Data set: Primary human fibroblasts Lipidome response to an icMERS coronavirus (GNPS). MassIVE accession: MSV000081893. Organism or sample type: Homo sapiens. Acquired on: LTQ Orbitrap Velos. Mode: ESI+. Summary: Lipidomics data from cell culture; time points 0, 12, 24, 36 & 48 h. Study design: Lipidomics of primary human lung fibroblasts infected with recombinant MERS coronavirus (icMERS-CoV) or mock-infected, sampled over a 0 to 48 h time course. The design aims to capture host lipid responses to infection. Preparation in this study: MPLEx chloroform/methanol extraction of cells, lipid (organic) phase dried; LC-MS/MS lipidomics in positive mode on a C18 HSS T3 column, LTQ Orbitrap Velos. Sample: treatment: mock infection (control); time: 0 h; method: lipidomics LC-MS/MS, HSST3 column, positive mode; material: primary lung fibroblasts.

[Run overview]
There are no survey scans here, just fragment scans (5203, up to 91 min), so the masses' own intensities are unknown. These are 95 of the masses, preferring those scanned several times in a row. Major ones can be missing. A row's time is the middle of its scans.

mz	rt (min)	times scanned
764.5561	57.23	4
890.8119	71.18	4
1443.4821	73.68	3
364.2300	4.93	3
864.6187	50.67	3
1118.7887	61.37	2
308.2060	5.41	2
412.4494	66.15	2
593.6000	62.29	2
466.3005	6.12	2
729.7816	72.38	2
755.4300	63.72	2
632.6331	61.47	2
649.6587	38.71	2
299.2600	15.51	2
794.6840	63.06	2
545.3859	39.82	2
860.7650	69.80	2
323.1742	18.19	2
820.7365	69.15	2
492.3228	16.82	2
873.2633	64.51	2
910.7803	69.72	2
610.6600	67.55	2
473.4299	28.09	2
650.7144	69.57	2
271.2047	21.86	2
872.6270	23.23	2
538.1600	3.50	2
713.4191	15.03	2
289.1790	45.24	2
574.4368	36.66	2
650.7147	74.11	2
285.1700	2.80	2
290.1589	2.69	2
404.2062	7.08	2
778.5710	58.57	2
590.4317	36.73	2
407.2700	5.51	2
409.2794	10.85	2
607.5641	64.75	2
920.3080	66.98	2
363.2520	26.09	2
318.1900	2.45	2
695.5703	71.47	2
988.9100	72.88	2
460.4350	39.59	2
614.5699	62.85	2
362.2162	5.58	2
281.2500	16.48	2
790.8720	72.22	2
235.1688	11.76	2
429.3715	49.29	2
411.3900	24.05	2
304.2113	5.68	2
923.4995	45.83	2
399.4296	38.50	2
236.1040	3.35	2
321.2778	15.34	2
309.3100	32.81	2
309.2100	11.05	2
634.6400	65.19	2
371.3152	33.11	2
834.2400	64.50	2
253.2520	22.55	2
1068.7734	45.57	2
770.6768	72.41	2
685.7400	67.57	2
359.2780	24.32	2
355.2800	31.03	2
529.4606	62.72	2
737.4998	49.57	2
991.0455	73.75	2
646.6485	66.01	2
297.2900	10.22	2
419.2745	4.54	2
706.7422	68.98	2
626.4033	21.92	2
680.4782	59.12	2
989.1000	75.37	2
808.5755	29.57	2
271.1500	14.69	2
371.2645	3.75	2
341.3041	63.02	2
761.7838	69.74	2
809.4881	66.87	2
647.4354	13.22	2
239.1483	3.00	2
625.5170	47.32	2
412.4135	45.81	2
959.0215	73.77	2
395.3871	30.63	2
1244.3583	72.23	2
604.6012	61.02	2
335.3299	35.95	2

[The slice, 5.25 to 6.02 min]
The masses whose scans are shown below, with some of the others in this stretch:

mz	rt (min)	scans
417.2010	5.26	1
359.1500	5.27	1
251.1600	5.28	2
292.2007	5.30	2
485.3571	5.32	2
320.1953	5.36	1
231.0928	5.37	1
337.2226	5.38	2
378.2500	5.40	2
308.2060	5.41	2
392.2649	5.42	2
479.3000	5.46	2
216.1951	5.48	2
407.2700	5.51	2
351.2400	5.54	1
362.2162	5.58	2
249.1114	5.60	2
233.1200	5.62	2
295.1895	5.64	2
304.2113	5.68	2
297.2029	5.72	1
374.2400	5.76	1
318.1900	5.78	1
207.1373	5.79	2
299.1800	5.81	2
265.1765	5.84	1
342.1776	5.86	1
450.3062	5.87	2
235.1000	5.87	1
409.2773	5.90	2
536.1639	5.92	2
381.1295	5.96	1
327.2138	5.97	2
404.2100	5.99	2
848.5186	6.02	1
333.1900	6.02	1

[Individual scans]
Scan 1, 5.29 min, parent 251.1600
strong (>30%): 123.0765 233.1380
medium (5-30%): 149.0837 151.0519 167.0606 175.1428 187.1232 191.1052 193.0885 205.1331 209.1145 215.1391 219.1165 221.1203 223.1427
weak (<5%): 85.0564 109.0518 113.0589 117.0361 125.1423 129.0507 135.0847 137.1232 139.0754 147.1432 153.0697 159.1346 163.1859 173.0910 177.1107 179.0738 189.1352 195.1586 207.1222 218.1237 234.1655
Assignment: Losses from the precursor: 2 H2O to 215.1391, C3H6 to 209.1145. No confident formula. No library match.

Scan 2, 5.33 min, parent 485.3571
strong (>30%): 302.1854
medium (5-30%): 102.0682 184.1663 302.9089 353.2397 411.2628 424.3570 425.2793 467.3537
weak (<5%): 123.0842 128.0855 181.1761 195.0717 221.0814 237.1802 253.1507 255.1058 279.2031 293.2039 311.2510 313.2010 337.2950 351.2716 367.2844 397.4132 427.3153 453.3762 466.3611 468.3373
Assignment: Composition C26H49N2O6+; not identified further. A better scan would help confirm this.

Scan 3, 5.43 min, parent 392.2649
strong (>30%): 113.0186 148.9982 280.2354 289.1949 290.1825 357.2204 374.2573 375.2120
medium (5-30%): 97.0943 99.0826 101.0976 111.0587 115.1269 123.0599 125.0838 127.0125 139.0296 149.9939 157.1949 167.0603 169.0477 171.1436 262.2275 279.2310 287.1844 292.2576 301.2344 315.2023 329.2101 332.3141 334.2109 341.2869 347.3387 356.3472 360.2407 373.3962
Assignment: Losses from the precursor: CH4O to 360.2407. Small ions: 157.1949 C11H25+. No confident formula. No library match.

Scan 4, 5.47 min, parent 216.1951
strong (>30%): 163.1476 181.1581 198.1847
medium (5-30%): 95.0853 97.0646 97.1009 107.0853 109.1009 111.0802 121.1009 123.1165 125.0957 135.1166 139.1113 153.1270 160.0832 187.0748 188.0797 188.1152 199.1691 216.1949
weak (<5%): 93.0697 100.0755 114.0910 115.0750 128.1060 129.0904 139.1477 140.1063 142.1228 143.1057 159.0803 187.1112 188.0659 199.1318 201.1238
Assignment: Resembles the [M+H]+ spectrum of 3-hydroxylauric acid (CCCCCCCCCC(O)CC(=O)O, m/z 217.1798); the precursor differs by +HN -O. That gives C12H25NO2 ([M+H]+). The link is tentative.
Peak assignments:
  216.1949 = precursor
  199.1691 = C12H23O2+ loss of NH3
  198.1847 = C12H24NO+ loss of H2O
  181.1581 = C12H21O+ loss of H2O + NH3
  163.1476 = C12H19+ loss of 2 H2O + NH3
  143.1057 = C8H15O2+ loss of C4H11N
  142.1228 = C8H16NO+ loss of C4H10O
  139.1477 = C10H19+ loss of C2H7NO2
  139.1113 = C9H15O+
  135.1166 = C10H15+
  129.0904 = C7H13O2+ loss of C5H13N
  128.1060 = C7H14NO+ loss of C5H12O
  123.1165 = C9H15+
  121.1009 = C9H13+
  115.0750 = C6H11O2+
  114.0910 = C6H12NO+
  111.0802 = C7H11O+
  109.1009 = C8H13+
  107.0853 = C8H11+
  100.0755 = C5H10NO+
  97.1009 = C7H13+
  97.0646 = C6H9O+
  95.0853 = C7H11+
  93.0697 = C7H9+

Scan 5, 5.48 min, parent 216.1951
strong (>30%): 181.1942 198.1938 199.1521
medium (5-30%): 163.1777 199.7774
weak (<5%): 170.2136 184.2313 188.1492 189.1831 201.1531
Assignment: Best ion formula, uncertain: C12H26NO2+. Much of the strong signal is not assigned to this ion.

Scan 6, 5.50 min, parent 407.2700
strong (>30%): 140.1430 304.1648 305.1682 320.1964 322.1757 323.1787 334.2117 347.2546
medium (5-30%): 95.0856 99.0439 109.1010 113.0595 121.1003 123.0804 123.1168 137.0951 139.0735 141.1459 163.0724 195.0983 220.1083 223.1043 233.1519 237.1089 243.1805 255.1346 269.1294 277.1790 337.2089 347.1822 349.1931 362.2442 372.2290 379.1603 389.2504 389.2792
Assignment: Small ions: 140.1430 C9H18N+, 123.1168 C9H15+, 123.0804 C8H11O+, 121.1003 C9H13+, 109.1010 C8H13+, 99.0439 C5H7O2+, 95.0856 C7H11+. No confident formula. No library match.

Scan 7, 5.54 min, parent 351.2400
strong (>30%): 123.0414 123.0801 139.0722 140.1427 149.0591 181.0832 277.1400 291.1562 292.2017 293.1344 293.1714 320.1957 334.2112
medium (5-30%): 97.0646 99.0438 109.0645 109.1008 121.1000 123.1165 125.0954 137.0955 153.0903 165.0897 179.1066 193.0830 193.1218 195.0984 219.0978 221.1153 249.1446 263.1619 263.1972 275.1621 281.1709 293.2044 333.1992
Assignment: Small ions: 140.1427 C9H18N+, 123.1165 C9H15+, 121.1000 C9H13+, 109.1008 C8H13+. No confident formula. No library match.

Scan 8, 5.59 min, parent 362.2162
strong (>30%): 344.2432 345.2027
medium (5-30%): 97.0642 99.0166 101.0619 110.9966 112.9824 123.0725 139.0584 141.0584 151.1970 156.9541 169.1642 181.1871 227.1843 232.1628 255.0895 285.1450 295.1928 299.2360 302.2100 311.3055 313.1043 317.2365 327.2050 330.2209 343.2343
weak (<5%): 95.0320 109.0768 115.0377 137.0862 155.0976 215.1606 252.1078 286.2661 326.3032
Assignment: Best ion formula, uncertain: C17H32NO7+. A better scan would help confirm this. Much of the strong signal is not assigned to this ion.

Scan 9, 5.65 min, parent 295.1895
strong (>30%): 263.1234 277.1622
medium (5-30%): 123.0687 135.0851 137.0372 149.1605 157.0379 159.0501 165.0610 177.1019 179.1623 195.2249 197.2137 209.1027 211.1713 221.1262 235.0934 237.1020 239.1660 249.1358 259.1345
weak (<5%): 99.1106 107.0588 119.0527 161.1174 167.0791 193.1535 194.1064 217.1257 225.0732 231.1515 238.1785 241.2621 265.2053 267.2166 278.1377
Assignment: Composition C17H27O4+; not identified further. A better scan would help confirm this. Much of the strong signal is not assigned to this ion.

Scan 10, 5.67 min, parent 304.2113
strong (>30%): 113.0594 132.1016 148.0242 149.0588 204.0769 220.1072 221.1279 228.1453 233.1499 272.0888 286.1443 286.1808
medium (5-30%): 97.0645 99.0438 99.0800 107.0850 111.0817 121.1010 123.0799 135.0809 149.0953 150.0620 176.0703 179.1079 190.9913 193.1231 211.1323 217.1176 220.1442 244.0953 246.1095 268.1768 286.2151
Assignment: No confident formula. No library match.

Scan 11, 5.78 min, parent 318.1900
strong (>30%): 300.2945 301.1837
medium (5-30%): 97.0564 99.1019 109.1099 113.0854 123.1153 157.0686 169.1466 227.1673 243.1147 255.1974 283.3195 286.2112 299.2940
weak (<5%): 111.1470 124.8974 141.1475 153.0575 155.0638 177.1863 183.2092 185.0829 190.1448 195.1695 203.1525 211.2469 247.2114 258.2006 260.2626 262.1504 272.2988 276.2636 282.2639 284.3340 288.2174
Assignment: Composition C15H28NO6+; not identified further. A better scan would help confirm this. Much of the strong signal is not assigned to this ion.

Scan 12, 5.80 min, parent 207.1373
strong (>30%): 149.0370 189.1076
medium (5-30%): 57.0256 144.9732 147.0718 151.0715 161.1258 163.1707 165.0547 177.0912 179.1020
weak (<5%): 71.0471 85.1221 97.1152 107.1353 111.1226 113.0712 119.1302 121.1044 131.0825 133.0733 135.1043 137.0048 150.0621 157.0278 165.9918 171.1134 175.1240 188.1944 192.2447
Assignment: Composition C13H19O2+; not identified further. A better scan would help confirm this. Much of the strong signal is not assigned to this ion.

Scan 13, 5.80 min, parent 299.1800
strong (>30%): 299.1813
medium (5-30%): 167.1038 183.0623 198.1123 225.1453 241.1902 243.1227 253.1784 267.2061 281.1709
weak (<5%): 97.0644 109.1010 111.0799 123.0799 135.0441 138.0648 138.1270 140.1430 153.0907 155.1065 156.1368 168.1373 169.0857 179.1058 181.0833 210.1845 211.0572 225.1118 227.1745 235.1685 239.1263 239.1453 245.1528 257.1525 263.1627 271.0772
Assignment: Losses from the precursor: H2O to 281.1709. Small ions: 155.1065 C9H15O2+, 140.1430 C9H18N+, 138.1270 C9H16N+, 109.1010 C8H13+. No confident formula. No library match.

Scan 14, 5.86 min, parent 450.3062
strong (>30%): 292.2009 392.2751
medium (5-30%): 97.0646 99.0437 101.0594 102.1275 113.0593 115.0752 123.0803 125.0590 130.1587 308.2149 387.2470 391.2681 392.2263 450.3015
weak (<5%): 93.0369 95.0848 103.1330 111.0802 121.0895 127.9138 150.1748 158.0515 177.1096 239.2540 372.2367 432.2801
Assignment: Small ions: 130.1587 C8H20N+, 123.0803 C8H11O+, 115.0752 C6H11O2+, 102.1275 C6H16N+. No confident formula. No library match.

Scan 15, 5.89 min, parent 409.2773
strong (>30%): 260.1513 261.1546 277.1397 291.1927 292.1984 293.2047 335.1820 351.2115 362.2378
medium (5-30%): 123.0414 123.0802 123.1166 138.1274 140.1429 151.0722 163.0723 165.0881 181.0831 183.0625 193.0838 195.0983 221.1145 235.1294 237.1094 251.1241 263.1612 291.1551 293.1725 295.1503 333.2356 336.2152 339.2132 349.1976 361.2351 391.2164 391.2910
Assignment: Small ions: 140.1429 C9H18N+, 138.1274 C9H16N+, 123.1166 C9H15+. No confident formula. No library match.

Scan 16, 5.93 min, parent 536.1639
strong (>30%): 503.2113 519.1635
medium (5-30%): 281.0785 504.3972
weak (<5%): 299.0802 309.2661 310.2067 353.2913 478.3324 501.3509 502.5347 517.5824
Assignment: Reads as siloxane background ion. A better scan would help confirm this.

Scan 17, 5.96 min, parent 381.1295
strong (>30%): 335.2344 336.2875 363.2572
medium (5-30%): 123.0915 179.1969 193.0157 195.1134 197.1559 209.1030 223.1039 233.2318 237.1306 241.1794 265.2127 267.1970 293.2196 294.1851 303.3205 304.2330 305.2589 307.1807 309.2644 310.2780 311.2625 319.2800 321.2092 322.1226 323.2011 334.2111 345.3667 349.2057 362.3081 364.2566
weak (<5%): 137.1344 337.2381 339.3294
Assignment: Best ion formula, uncertain: C20H22NaO6+. Much of the strong signal is not assigned to this ion.

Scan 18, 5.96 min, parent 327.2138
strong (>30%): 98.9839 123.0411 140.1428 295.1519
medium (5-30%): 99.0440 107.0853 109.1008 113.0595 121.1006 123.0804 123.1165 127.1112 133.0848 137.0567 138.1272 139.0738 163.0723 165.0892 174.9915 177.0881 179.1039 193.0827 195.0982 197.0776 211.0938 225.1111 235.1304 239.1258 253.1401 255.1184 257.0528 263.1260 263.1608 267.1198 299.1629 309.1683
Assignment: Best ion formula, uncertain: C18H31O5+. The call may need more than this one scan.

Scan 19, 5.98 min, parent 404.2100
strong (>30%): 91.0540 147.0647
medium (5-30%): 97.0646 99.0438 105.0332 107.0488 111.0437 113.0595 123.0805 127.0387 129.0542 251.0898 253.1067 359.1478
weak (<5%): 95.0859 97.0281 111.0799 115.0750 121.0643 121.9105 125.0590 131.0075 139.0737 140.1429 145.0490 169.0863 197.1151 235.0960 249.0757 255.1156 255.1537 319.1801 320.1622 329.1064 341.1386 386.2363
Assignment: Small ions: 123.0805 C8H11O+, 97.0646 C6H9O+, 91.0540 C7H7+. No confident formula. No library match.

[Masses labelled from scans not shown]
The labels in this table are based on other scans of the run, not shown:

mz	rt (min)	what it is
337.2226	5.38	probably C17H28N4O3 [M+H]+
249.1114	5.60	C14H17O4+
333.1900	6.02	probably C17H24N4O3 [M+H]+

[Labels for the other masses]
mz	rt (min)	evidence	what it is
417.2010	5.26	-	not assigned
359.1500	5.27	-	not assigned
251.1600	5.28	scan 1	not assigned
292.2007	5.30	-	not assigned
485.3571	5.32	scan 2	probably C26H49N2O6+
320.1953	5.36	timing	probably [M+H-NH3]+ of the molecule that gives 337.2226 (C17H28N4O3)
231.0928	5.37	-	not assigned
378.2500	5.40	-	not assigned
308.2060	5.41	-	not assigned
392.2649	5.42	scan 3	not assigned
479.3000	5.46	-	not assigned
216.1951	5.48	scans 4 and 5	probably C12H25NO2 [M+H]+
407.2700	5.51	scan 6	not assigned
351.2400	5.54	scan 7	not assigned
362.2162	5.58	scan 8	tentatively C17H32NO7+ (the spectrum may be mixed)
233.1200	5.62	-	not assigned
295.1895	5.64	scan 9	probably C17H27O4+ (the spectrum may be mixed)
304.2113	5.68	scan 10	not assigned
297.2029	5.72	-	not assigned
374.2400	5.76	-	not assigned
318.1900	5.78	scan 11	probably C15H28NO6+ (the spectrum may be mixed)
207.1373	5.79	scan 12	probably C13H19O2+ (the spectrum may be mixed)
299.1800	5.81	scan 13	not assigned
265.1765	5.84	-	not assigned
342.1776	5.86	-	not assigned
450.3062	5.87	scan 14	not assigned
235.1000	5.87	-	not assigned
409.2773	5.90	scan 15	not assigned
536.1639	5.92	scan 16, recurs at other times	probably a siloxane background ion (perhaps background, or a peak's tail)
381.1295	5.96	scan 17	tentatively C20H22NaO6+ (the spectrum may be mixed)
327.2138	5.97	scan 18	tentatively C18H31O5+
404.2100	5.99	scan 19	not assigned
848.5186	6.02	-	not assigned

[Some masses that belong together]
- At 5.38 min, 2 masses probably come from one molecule, C17H28N4O3: 337.2226 [M+H]+ and 320.1953 [M+H-NH3]+.